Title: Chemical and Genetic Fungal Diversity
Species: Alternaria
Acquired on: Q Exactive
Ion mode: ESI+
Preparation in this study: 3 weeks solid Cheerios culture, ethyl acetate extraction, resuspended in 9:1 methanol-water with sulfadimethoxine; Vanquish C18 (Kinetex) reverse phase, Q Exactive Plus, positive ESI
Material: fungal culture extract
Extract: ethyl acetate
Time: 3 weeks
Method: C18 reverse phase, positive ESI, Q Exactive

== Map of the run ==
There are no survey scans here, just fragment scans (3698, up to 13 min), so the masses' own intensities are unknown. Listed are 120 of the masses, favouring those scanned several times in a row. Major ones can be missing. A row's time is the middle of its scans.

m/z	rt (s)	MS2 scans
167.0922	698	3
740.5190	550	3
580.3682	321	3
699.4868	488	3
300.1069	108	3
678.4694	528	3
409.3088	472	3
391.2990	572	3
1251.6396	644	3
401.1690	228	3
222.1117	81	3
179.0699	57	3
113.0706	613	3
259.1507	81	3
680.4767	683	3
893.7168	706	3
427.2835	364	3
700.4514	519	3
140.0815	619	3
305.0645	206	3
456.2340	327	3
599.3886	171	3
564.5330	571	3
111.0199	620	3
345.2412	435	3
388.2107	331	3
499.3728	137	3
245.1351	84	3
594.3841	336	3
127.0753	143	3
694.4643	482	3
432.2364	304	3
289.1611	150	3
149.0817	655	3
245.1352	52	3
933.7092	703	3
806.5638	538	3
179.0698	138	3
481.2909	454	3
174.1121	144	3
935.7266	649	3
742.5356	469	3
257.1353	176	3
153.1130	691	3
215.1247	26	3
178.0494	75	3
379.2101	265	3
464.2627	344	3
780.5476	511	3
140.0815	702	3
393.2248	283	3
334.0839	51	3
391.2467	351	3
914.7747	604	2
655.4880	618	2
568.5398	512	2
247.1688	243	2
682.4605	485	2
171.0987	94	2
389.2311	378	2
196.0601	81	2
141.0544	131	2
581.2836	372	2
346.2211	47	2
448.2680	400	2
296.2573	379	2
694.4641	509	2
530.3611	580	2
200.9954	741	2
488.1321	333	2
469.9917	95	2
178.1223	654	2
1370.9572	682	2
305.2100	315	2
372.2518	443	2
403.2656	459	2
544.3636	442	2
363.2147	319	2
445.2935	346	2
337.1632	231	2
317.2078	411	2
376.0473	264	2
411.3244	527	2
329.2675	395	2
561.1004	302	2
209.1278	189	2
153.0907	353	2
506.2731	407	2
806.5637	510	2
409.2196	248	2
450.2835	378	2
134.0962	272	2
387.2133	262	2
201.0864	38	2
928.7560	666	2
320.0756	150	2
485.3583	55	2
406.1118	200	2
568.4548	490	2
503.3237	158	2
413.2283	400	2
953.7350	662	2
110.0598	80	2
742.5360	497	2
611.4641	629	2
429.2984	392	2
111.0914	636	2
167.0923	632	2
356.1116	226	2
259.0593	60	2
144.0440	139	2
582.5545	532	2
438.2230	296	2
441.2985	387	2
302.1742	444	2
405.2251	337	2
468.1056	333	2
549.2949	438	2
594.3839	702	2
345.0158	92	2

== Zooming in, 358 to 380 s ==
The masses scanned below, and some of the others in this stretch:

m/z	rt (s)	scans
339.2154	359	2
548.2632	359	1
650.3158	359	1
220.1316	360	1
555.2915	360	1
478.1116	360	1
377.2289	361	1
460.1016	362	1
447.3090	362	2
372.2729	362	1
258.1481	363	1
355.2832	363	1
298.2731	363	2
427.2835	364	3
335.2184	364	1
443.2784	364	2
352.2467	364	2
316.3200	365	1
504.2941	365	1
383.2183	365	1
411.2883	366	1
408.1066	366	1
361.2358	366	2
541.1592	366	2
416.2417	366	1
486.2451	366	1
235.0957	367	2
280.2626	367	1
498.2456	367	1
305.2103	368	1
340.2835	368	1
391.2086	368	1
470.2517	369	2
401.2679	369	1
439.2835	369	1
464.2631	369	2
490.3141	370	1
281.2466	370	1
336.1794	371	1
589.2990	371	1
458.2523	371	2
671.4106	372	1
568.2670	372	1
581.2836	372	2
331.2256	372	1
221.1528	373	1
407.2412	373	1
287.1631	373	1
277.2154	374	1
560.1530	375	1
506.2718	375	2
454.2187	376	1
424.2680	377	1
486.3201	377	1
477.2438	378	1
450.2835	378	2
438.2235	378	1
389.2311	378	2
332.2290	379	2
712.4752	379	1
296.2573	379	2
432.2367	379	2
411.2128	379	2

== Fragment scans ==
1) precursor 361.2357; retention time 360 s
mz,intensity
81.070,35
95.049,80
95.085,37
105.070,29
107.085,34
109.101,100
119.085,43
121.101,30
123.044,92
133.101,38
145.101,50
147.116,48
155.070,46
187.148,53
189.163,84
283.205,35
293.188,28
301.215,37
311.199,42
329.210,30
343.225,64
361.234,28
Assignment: The ion is best explained as C22H33O4+.
Assigned peaks:
- 361.234: precursor
- 343.225: C22H31O3+ (H2O lost)
- 329.210: C21H29O3+ (CH4O lost)
- 311.199: C21H27O2+
- 301.215: C20H29O2+ (C2H4O2 lost)
- 293.188: C21H25O+
- 283.205: C20H27O+ (C2H6O3 lost)
- 189.163: C14H21+
- 187.148: C14H19+
- 155.070: C8H11O3+
- 147.116: C11H15+
- 145.101: C11H13+
- 133.101: C10H13+
- 123.044: C7H7O2+
- 119.085: C9H11+
- 109.101: C8H13+
- 107.085: C8H11+
- 105.070: C8H9+
- 95.085: C7H11+
- 95.049: C6H7O+
- 81.070: C6H9+

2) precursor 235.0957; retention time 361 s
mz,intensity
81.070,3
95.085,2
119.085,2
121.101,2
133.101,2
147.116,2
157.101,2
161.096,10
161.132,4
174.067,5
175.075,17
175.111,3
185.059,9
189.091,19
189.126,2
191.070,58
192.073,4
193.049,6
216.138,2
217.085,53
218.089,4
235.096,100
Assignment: Ion formula C13H15O4+; adduct and structure open. Confidence 1.00.
Assigned peaks:
- 235.096: precursor
- 217.085: C13H13O3+ (H2O lost)
- 193.049: C10H9O4+ (C3H6 lost)
- 191.070: C11H11O3+ (C2H4O lost)
- 189.091: C12H13O2+ (CH2O2 lost)
- 185.059: C12H9O2+
- 175.075: C11H11O2+ (C2H4O2 lost)
- 161.096: C11H13O+ (C2H2O3 lost)
- 147.116: C11H15+ (C2O4 lost)
- 133.101: C10H13+
- 119.085: C9H11+
- 81.070: C6H9+

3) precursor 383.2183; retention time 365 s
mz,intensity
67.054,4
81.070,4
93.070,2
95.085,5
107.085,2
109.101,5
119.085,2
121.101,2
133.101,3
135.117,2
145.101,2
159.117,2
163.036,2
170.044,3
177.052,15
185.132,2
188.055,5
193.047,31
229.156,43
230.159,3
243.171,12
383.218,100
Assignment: C22H32NaO4+; most likely C22H32O4 as [M+Na]+. No structure assigned. Confidence 0.94.
Assigned peaks:
- 383.218: precursor
- 243.171: C15H24NaO+
- 229.156: C14H22NaO+
- 193.047: C8H10NaO4+
- 185.132: C14H17+
- 177.052: C8H10NaO3+
- 163.036: C7H8NaO3+
- 159.117: C12H15+
- 145.101: C11H13+
- 135.117: C10H15+
- 133.101: C10H13+
- 119.085: C9H11+
- 109.101: C8H13+
- 107.085: C8H11+
- 95.085: C7H11+
- 93.070: C7H9+
- 81.070: C6H9+
- 67.054: C5H7+

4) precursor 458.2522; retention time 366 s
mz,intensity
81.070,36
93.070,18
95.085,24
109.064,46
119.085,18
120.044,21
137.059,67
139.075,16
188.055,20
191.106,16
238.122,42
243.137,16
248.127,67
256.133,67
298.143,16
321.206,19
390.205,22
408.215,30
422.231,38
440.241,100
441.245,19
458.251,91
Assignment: Ion formula C26H36NO6+; adduct and structure open. Confidence 0.99.
Assigned peaks:
- 458.251: precursor
- 440.241: C26H34NO5+ (H2O lost)
- 422.231: C26H32NO4+ (2 H2O lost)
- 408.215: C25H30NO4+
- 390.205: C25H28NO3+
- 321.206: C19H29O4+
- 298.143: C18H20NO3+
- 256.133: C16H18NO2+
- 248.127: C14H18NO3+
- 243.137: C16H19O2+
- 238.122: C16H16NO+
- 191.106: C12H15O2+
- 188.055: C7H10NO5+
- 139.075: C8H11O2+
- 137.059: C8H9O2+
- 120.044: C7H6NO+
- 119.085: C9H11+
- 109.064: C7H9O+
- 95.085: C7H11+
- 93.070: C7H9+
- 81.070: C6H9+

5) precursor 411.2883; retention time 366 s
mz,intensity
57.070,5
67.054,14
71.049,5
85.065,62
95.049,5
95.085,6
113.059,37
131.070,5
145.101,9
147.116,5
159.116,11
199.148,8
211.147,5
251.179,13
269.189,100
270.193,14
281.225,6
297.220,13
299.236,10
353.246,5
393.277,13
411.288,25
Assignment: Ion formula C27H39O3+; adduct and structure open. Confidence 1.00. Likely class: Steroids and steroid derivatives.
Assigned peaks:
- 411.288: precursor
- 393.277: C27H37O2+ (H2O lost)
- 353.246: C24H33O2+ (C3H6O lost)
- 299.236: C21H31O+
- 297.220: C21H29O+
- 281.225: C21H29+
- 269.189: C19H25O+
- 251.179: C19H23+
- 211.147: C16H19+
- 199.148: C15H19+
- 159.116: C12H15+
- 147.116: C11H15+
- 145.101: C11H13+
- 131.070: C6H11O3+
- 113.059: C6H9O2+
- 95.085: C7H11+
- 95.049: C6H7O+
- 85.065: C5H9O+
- 71.049: C4H7O+
- 67.054: C5H7+
- 57.070: C4H9+

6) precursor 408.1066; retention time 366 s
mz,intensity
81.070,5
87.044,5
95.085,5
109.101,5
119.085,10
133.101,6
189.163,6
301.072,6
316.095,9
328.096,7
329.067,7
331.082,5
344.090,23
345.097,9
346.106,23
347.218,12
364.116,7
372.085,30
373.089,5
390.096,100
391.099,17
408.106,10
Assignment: C22H18NO7+; most likely C22H17NO7 as [M+H]+. No structure assigned. Confidence 0.95.
Assigned peaks:
- 408.106: precursor
- 390.096: C22H16NO6+ (H2O lost)
- 372.085: C22H14NO5+ (2 H2O lost)
- 364.116: C21H18NO5+ (CO2 lost)
- 346.106: C21H16NO4+ (CH2O3 lost)
- 344.090: C21H14NO4+ (CH2O2 + H2O lost)
- 328.096: C21H14NO3+ (CH4O4 lost)
- 316.095: C20H14NO3+ (C2H4O4 lost)
- 119.085: C9H11+
- 87.044: C4H7O2+
- 81.070: C6H9+

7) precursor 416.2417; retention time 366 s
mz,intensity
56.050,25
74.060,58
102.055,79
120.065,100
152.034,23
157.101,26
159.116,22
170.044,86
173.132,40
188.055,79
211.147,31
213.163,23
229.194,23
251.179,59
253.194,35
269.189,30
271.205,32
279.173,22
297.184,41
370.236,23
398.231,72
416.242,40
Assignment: C24H34NO5+; most likely C24H33NO5 as [M+H]+. No structure assigned. Confidence 0.86.
Assigned peaks:
- 416.242: precursor
- 398.231: C24H32NO4+ (H2O lost)
- 370.236: C23H32NO3+ (CH2O2 lost)
- 297.184: C20H25O2+
- 279.173: C20H23O+
- 271.205: C19H27O+
- 269.189: C19H25O+
- 253.194: C19H25+
- 251.179: C19H23+
- 229.194: C17H25+
- 213.163: C16H21+
- 211.147: C16H19+
- 188.055: C7H10NO5+
- 173.132: C13H17+
- 170.044: C7H8NO4+
- 159.116: C12H15+
- 157.101: C12H13+
- 152.034: C7H6NO3+
- 120.065: C4H10NO3+
- 102.055: C4H8NO2+
- 74.060: C3H8NO+
- 56.050: C3H6N+

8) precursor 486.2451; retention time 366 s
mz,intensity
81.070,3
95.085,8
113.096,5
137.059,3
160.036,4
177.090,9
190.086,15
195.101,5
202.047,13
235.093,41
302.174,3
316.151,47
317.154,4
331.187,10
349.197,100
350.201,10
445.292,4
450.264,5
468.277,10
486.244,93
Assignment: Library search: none. Candidate ion formulas, none certain: C25H37NNaO7+ 0.12. By mass alone: 113.096 C7H13O+, 95.085 C7H11+.

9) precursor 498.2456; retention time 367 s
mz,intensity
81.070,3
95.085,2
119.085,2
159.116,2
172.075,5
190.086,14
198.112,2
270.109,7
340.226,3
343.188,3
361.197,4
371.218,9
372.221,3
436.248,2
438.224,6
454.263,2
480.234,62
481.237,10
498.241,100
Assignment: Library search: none. Candidate ion formulas, none certain: C21H41NO10P+ 0.65; C26H37NNaO7+ 0.31. If right, neutral C21H40NO10P, [M+H]+. Under C21H41NO10P+: fragment formulas: 480.234 C21H39NO9P+, 438.224 C19H37NO8P+, 371.218 C16H36O7P+, 361.197 C14H34O8P+, 343.188 C14H32O7P+, 270.109 C9H21NO6P+, 190.086 C11H12NO2+, 172.075 C11H10NO+, 81.070 C6H9+. Losses from the precursor: C2H4O2 to 438.224.

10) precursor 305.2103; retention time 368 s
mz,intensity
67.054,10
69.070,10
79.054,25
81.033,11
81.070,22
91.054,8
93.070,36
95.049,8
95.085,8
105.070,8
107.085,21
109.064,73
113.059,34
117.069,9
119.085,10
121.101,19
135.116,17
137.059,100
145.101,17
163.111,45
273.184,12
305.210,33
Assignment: Ion formula C19H29O3+; adduct and structure open. Confidence 1.00.
Assigned peaks:
- 305.210: precursor
- 273.184: C18H25O2+ (CH4O lost)
- 163.111: C11H15O+
- 145.101: C11H13+
- 137.059: C8H9O2+
- 135.116: C10H15+
- 119.085: C9H11+
- 117.069: C9H9+
- 113.059: C6H9O2+
- 109.064: C7H9O+
- 107.085: C8H11+
- 105.070: C8H9+
- 95.085: C7H11+
- 95.049: C6H7O+
- 93.070: C7H9+
- 91.054: C7H7+
- 81.070: C6H9+
- 81.033: C5H5O+
- 79.054: C6H7+
- 69.070: C5H9+
- 67.054: C5H7+

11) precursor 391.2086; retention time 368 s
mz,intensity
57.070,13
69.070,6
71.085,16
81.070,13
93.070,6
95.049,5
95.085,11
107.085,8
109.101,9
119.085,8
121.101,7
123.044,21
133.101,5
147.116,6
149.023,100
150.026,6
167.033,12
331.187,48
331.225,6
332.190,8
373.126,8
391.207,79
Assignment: C20H32NaO6+; most likely C20H32O6 as [M+Na]+. No structure assigned. Confidence 0.91.
Assigned peaks:
- 391.207: precursor
- 331.187: C18H28NaO4+ (C2H4O2 lost)
- 167.033: C8H7O4+
- 149.023: C8H5O3+
- 147.116: C11H15+
- 133.101: C10H13+
- 123.044: C7H7O2+
- 119.085: C9H11+
- 109.101: C8H13+
- 107.085: C8H11+
- 95.085: C7H11+
- 95.049: C6H7O+
- 93.070: C7H9+
- 81.070: C6H9+
- 71.085: C5H11+
- 69.070: C5H9+
- 57.070: C4H9+

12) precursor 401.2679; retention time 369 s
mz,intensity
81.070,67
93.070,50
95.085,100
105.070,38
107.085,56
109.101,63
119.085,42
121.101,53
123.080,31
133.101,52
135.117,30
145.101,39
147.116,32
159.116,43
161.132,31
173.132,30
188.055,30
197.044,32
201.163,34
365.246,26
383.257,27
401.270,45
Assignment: Ion formula C25H37O4+; adduct and structure open. Confidence 1.00.
Assigned peaks:
- 401.270: precursor
- 383.257: C25H35O3+ (H2O lost)
- 365.246: C25H33O2+ (2 H2O lost)
- 201.163: C15H21+
- 173.132: C13H17+
- 161.132: C12H17+
- 159.116: C12H15+
- 147.116: C11H15+
- 145.101: C11H13+
- 135.117: C10H15+
- 133.101: C10H13+
- 123.080: C8H11O+
- 119.085: C9H11+
- 109.101: C8H13+
- 107.085: C8H11+
- 105.070: C8H9+
- 95.085: C7H11+
- 93.070: C7H9+
- 81.070: C6H9+

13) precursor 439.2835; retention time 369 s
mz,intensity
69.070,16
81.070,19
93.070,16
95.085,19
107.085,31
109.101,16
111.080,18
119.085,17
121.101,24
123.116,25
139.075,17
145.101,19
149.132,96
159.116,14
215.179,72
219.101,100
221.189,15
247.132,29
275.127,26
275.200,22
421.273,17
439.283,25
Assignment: Ion formula C28H39O4+; adduct and structure open. Confidence 0.97.
Assigned peaks:
- 439.283: precursor
- 421.273: C28H37O3+ (H2O lost)
- 275.200: C18H27O2+
- 275.127: C16H19O4+
- 247.132: C15H19O3+
- 221.189: C15H25O+
- 219.101: C13H15O3+
- 215.179: C16H23+
- 159.116: C12H15+
- 149.132: C11H17+
- 145.101: C11H13+
- 139.075: C8H11O2+
- 123.116: C9H15+
- 119.085: C9H11+
- 111.080: C7H11O+
- 109.101: C8H13+
- 107.085: C8H11+
- 95.085: C7H11+
- 93.070: C7H9+
- 81.070: C6H9+
- 69.070: C5H9+

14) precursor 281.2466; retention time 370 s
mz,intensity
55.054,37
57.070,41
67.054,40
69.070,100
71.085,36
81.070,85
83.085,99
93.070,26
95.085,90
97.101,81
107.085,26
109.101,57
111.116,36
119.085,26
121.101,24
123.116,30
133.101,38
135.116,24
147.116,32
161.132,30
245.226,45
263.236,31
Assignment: Ion formula C18H33O2+; adduct and structure open. Confidence 1.00.
Assigned peaks:
- 263.236: C18H31O+ (H2O lost)
- 245.226: C18H29+ (2 H2O lost)
- 147.116: C11H15+
- 135.116: C10H15+
- 133.101: C10H13+
- 123.116: C9H15+
- 119.085: C9H11+
- 111.116: C8H15+
- 109.101: C8H13+
- 107.085: C8H11+
- 97.101: C7H13+
- 95.085: C7H11+
- 93.070: C7H9+
- 83.085: C6H11+
- 81.070: C6H9+
- 71.085: C5H11+
- 69.070: C5H9+
- 67.054: C5H7+
- 57.070: C4H9+
- 55.054: C4H7+

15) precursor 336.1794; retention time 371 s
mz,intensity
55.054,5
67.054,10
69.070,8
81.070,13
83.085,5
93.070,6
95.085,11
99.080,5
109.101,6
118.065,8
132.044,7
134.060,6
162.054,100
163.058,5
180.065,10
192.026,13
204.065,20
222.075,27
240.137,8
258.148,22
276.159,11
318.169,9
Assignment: Ion formula C18H26NO5+; adduct and structure open. Confidence 0.95.
Assigned peaks:
- 318.169: C18H24NO4+ (H2O lost)
- 276.159: C16H22NO3+ (C2H4O2 lost)
- 258.148: C16H20NO2+ (C2H6O3 lost)
- 240.137: C16H18NO+
- 222.075: C11H12NO4+
- 204.065: C11H10NO3+
- 180.065: C9H10NO3+
- 162.054: C9H8NO2+
- 134.060: C8H8NO+
- 132.044: C8H6NO+
- 118.065: C8H8N+
- 109.101: C8H13+
- 99.080: C6H11O+
- 95.085: C7H11+
- 93.070: C7H9+
- 83.085: C6H11+
- 81.070: C6H9+
- 69.070: C5H9+
- 67.054: C5H7+
- 55.054: C4H7+

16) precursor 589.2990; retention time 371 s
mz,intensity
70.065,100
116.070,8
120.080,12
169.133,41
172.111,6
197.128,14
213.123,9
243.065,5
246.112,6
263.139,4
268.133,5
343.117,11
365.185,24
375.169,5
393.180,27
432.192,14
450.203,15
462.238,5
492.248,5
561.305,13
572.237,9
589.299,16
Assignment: C33H41N4O6+; most likely C33H40N4O6 as [M+H]+. No structure assigned. Confidence 0.98.
Structure candidates for C33H40N4O6 [M+H]+, most likely first:
- CC(C)C1NC(=O)C2CCCN2C(=O)C(Cc2ccccc2)NC(=O)C(Cc2ccccc2)OC(=O)C2CCCN2C1=O (in silico) 0.21
- none of these 0.79
Assigned peaks:
- 589.299: precursor
- 561.305: C32H41N4O5+ (CO lost)
- 492.248: C28H34N3O5+ (C5H7NO lost)
- 462.238: C27H32N3O4+
- 393.180: C23H25N2O4+
- 375.169: C23H23N2O3+
- 365.185: C22H25N2O3+
- 268.133: C17H18NO2+
- 263.139: C14H19N2O3+
- 246.112: C14H16NO3+
- 243.065: C14H11O4+
- 213.123: C10H17N2O3+
- 197.128: C10H17N2O2+
- 172.111: C12H14N+
- 169.133: C9H17N2O+
- 120.080: C8H10N+
- 116.070: C5H10NO2+
- 70.065: C4H8N+

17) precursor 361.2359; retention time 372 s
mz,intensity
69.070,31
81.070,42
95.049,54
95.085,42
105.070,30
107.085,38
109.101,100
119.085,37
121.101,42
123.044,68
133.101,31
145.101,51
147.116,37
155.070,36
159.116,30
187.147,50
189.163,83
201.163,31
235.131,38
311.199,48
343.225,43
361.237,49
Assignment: Comes out with scan 3, and together they fit one molecule, C22H32O4, as [M+Na]+ there and [M+H]+ here. So this ion is probably C22H33O4+.
Assigned peaks:
- 361.237: precursor
- 343.225: C22H31O3+ (H2O lost)
- 311.199: C21H27O2+
- 235.131: C14H19O3+
- 201.163: C15H21+
- 189.163: C14H21+
- 187.147: C14H19+
- 159.116: C12H15+
- 155.070: C8H11O3+
- 147.116: C11H15+
- 145.101: C11H13+
- 133.101: C10H13+
- 123.044: C7H7O2+
- 119.085: C9H11+
- 109.101: C8H13+
- 107.085: C8H11+
- 105.070: C8H9+
- 95.085: C7H11+
- 95.049: C6H7O+
- 81.070: C6H9+
- 69.070: C5H9+

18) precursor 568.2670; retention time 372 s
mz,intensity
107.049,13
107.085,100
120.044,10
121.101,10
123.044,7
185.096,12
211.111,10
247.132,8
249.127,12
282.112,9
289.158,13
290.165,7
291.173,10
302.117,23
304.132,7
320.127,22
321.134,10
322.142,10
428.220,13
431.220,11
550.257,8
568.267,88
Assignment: Best ion formula, uncertain: C35H38NO6+. Confidence 0.78.
Assigned peaks:
- 568.267: precursor
- 550.257: C35H36NO5+ (H2O lost)
- 431.220: C28H31O4+
- 428.220: C28H30NO3+
- 322.142: C20H20NO3+
- 320.127: C20H18NO3+
- 304.132: C20H18NO2+
- 302.117: C20H16NO2+
- 291.173: C21H23O+
- 289.158: C21H21O+
- 282.112: C17H16NO3+
- 249.127: C18H17O+
- 247.132: C15H19O3+
- 211.111: C15H15O+
- 185.096: C13H13O+
- 123.044: C7H7O2+
- 120.044: C7H6NO+
- 107.085: C8H11+
- 107.049: C7H7O+

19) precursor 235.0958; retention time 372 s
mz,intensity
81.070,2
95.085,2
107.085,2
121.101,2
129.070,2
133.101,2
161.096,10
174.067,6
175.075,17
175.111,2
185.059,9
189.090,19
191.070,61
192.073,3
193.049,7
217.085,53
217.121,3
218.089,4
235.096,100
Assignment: C13H15O4+; most likely C13H14O4 as [M+H]+. No structure assigned. Confidence 0.83.
Assigned peaks:
- 235.096: precursor
- 217.085: C13H13O3+ (H2O lost)
- 193.049: C10H9O4+ (C3H6 lost)
- 191.070: C11H11O3+ (C2H4O lost)
- 189.090: C12H13O2+ (CH2O2 lost)
- 185.059: C12H9O2+
- 175.075: C11H11O2+ (C2H4O2 lost)
- 161.096: C11H13O+ (C2H2O3 lost)
- 95.085: C7H11+

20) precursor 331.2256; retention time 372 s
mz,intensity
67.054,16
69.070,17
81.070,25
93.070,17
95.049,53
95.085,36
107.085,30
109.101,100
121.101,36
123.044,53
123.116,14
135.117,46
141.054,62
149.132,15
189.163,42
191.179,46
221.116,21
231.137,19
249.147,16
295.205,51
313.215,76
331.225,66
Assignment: Ion formula C21H31O3+; adduct and structure open. Confidence 1.00. Likely class: Prenol lipids.
Assigned peaks:
- 331.225: precursor
- 313.215: C21H29O2+ (H2O lost)
- 295.205: C21H27O+ (2 H2O lost)
- 249.147: C15H21O3+ (C6H10 lost)
- 231.137: C15H19O2+
- 221.116: C13H17O3+
- 191.179: C14H23+
- 189.163: C14H21+
- 149.132: C11H17+
- 141.054: C7H9O3+
- 135.117: C10H15+
- 123.116: C9H15+
- 123.044: C7H7O2+
- 109.101: C8H13+
- 107.085: C8H11+
- 95.085: C7H11+
- 95.049: C6H7O+
- 93.070: C7H9+
- 81.070: C6H9+
- 69.070: C5H9+
- 67.054: C5H7+

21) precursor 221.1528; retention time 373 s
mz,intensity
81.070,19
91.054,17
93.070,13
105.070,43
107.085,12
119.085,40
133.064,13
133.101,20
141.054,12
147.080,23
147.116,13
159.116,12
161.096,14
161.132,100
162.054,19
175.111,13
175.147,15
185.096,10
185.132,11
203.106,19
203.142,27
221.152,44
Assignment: C14H21O2+; most likely C14H20O2 as [M+H]+. No structure assigned. Confidence 0.82.
Assigned peaks:
- 221.152: precursor
- 203.142: C14H19O+ (H2O lost)
- 185.132: C14H17+ (2 H2O lost)
- 175.147: C13H19+ (CH2O2 lost)
- 175.111: C12H15O+ (C2H6O lost)
- 161.132: C12H17+ (C2H4O2 lost)
- 161.096: C11H13O+ (C3H8O lost)
- 159.116: C12H15+ (C2H6O2 lost)
- 147.116: C11H15+ (C3H6O2 lost)
- 147.080: C10H11O+ (C4H10O lost)
- 133.101: C10H13+ (C4H8O2 lost)
- 133.064: C9H9O+ (C5H12O lost)
- 119.085: C9H11+
- 107.085: C8H11+
- 105.070: C8H9+
- 93.070: C7H9+
- 91.054: C7H7+
- 81.070: C6H9+

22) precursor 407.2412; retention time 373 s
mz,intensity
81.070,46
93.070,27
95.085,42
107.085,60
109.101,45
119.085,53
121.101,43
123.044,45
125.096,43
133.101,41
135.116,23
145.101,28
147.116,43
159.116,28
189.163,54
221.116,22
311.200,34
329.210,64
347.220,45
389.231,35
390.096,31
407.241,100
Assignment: C23H35O6+; most likely C23H34O6 as [M+H]+. No structure assigned. Confidence 0.91.
Assigned peaks:
- 407.241: precursor
- 389.231: C23H33O5+ (H2O lost)
- 347.220: C21H31O4+ (C2H4O2 lost)
- 329.210: C21H29O3+ (C2H6O3 lost)
- 311.200: C21H27O2+
- 221.116: C13H17O3+
- 189.163: C14H21+
- 159.116: C12H15+
- 147.116: C11H15+
- 145.101: C11H13+
- 135.116: C10H15+
- 133.101: C10H13+
- 125.096: C8H13O+
- 123.044: C7H7O2+
- 119.085: C9H11+
- 109.101: C8H13+
- 107.085: C8H11+
- 95.085: C7H11+
- 93.070: C7H9+
- 81.070: C6H9+

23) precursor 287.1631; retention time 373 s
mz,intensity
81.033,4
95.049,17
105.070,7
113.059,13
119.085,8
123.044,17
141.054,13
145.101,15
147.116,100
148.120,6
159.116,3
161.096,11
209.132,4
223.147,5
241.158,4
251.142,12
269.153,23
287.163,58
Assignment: Ion formula C18H23O3+; adduct and structure open. Confidence 0.99.
Assigned peaks:
- 287.163: precursor
- 269.153: C18H21O2+ (H2O lost)
- 251.142: C18H19O+ (2 H2O lost)
- 223.147: C17H19+ (CH2O2 + H2O lost)
- 161.096: C11H13O+
- 147.116: C11H15+
- 145.101: C11H13+
- 141.054: C7H9O3+
- 123.044: C7H7O2+
- 119.085: C9H11+
- 113.059: C6H9O2+
- 105.070: C8H9+
- 95.049: C6H7O+

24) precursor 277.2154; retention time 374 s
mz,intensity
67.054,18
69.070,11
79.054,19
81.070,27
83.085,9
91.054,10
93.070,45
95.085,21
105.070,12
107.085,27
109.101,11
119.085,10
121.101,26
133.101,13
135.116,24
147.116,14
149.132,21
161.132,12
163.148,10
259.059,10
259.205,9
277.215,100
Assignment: Ion formula C18H29O2+; adduct and structure open. Possibly formed in the source. Confidence 1.00.
Assigned peaks:
- 277.215: precursor
- 259.205: C18H27O+ (H2O lost)
- 163.148: C12H19+
- 161.132: C12H17+
- 149.132: C11H17+
- 147.116: C11H15+
- 135.116: C10H15+
- 133.101: C10H13+
- 119.085: C9H11+
- 109.101: C8H13+
- 107.085: C8H11+
- 105.070: C8H9+
- 95.085: C7H11+
- 93.070: C7H9+
- 91.054: C7H7+
- 83.085: C6H11+
- 81.070: C6H9+
- 79.054: C6H7+
- 69.070: C5H9+
- 67.054: C5H7+

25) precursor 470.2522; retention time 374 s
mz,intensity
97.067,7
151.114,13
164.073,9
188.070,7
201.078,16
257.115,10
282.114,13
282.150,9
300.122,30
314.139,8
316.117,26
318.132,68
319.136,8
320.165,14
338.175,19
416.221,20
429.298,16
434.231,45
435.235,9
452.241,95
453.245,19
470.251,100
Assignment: Ion formula C27H36NO6+; adduct and structure open. Confidence 0.97.
Assigned peaks:
- 470.251: precursor
- 452.241: C27H34NO5+ (H2O lost)
- 434.231: C27H32NO4+ (2 H2O lost)
- 416.221: C27H30NO3+ (3 H2O lost)
- 338.175: C21H24NO3+
- 318.132: C17H20NO5+
- 316.117: C17H18NO5+
- 314.139: C18H20NO4+
- 300.122: C17H18NO4+
- 201.078: C12H11NO2+•
- 188.070: C11H10NO2+

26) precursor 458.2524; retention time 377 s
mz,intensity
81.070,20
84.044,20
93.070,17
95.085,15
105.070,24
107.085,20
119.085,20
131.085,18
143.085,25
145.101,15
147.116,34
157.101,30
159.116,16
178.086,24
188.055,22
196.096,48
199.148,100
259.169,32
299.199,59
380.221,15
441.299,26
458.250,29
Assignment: Ion formula C26H36NO6+; adduct and structure open. Confidence 0.98.
Assigned peaks:
- 458.250: precursor
- 380.221: C24H30NO3+ (C2H6O3 lost)
- 299.199: C20H27O2+
- 259.169: C17H23O2+
- 199.148: C15H19+
- 196.096: C10H14NO3+
- 188.055: C7H10NO5+
- 178.086: C10H12NO2+
- 159.116: C12H15+
- 157.101: C12H13+
- 147.116: C11H15+
- 145.101: C11H13+
- 143.085: C11H11+
- 131.085: C10H11+
- 119.085: C9H11+
- 107.085: C8H11+
- 105.070: C8H9+
- 95.085: C7H11+
- 93.070: C7H9+
- 84.044: C4H6NO+
- 81.070: C6H9+

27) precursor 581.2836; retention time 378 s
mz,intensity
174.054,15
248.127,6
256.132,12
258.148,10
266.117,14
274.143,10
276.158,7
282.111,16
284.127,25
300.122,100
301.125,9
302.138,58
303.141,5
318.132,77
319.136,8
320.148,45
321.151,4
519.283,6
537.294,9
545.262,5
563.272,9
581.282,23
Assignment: Best ion formula, uncertain: C32H41N2O8+. Confidence 0.76.
Assigned peaks:
- 581.282: precursor
- 563.272: C32H39N2O7+ (H2O lost)
- 545.262: C32H37N2O6+ (2 H2O lost)
- 537.294: C31H41N2O6+ (CO2 lost)
- 519.283: C31H39N2O5+ (CH2O3 lost)
- 320.148: C17H22NO5+
- 318.132: C17H20NO5+
- 302.138: C17H20NO4+
- 300.122: C17H18NO4+
- 284.127: C17H18NO3+
- 282.111: C17H16NO3+
- 276.158: C16H22NO3+
- 274.143: C16H20NO3+
- 266.117: C17H16NO2+
- 258.148: C16H20NO2+
- 256.132: C16H18NO2+
- 248.127: C14H18NO3+
- 174.054: C10H8NO2+

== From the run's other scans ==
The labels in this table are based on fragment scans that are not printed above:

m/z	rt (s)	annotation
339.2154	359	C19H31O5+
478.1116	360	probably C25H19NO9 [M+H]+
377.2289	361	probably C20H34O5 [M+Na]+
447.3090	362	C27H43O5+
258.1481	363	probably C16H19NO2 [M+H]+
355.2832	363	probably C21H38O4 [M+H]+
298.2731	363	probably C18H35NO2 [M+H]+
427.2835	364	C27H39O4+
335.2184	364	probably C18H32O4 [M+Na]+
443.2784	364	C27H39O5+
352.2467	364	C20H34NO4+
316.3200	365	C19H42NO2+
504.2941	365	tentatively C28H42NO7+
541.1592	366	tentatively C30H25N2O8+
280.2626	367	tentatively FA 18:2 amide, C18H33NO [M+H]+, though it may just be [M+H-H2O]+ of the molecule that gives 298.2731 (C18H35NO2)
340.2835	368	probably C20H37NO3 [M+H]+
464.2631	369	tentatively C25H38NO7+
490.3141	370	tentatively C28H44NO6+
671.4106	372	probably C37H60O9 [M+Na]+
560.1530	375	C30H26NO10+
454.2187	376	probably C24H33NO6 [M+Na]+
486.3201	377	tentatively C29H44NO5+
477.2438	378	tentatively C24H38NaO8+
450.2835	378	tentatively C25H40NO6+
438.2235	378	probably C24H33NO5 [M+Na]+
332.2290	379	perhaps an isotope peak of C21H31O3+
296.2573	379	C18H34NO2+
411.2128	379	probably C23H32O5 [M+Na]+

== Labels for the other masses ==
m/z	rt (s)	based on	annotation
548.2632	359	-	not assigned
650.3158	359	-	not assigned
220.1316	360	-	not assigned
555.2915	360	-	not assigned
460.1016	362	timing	probably [M+H-H2O]+ of the molecule that gives 478.1116 (C25H19NO9)
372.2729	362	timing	probably [M+NH4]+ of the molecule that gives 377.2289 (C20H34O5)
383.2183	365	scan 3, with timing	probably [M+Na]+ of the molecule that gives 361.2358 (C22H32O4)
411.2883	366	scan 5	C27H39O3+
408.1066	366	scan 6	probably C22H17NO7 [M+H]+
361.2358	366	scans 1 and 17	probably C22H32O4 [M+H]+
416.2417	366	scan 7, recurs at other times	probably C24H33NO5 [M+H]+ (perhaps background, or a peak's tail)
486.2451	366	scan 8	not assigned
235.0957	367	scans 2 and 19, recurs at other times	probably C13H14O4 [M+H]+ (perhaps background, or a peak's tail)
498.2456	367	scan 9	not assigned
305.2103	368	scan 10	C19H29O3+
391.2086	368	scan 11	probably C20H32O6 [M+Na]+
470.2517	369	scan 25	C27H36NO6+
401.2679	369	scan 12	C25H37O4+
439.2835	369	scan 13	C28H39O4+
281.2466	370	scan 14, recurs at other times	C18H33O2+ (perhaps background, or a peak's tail)
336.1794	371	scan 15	C18H26NO5+
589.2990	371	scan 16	probably C33H40N4O6 [M+H]+
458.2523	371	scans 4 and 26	C26H36NO6+
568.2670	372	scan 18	tentatively C35H38NO6+
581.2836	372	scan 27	tentatively C32H41N2O8+
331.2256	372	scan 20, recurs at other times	C21H31O3+ (perhaps background, or a peak's tail)
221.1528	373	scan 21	probably C14H20O2 [M+H]+
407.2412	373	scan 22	probably C23H34O6 [M+H]+
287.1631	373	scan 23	C18H23O3+
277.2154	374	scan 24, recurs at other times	C18H29O2+ (perhaps background, or a peak's tail)
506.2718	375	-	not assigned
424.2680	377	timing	probably [M+NH4]+ of the molecule that gives 407.2412 (C23H34O6)
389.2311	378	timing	probably [M+H]+ of the molecule that gives 411.2128 (C23H32O5)
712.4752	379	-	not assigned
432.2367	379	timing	probably [M+H]+ of the molecule that gives 454.2187 (C24H33NO6)

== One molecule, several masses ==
- At 360 s, 2 masses probably come from one molecule, C25H19NO9: 478.1116 [M+H]+ and 460.1016 [M+H-H2O]+.
- At 361 s, 2 masses probably come from one molecule, C20H34O5: 377.2289 [M+Na]+ and 372.2729 [M+NH4]+.
- At 366 s, 2 masses probably come from one molecule, C22H32O4: 361.2358 [M+H]+ and 383.2183 [M+Na]+.
- At 373 s, 2 masses probably come from one molecule, C23H34O6: 407.2412 [M+H]+ and 424.2680 [M+NH4]+.
- At 376 s, 2 masses probably come from one molecule, C24H33NO6: 454.2187 [M+Na]+ and 432.2367 [M+H]+.
- At 379 s, 2 masses probably come from one molecule, C23H32O5: 411.2128 [M+Na]+ and 389.2311 [M+H]+.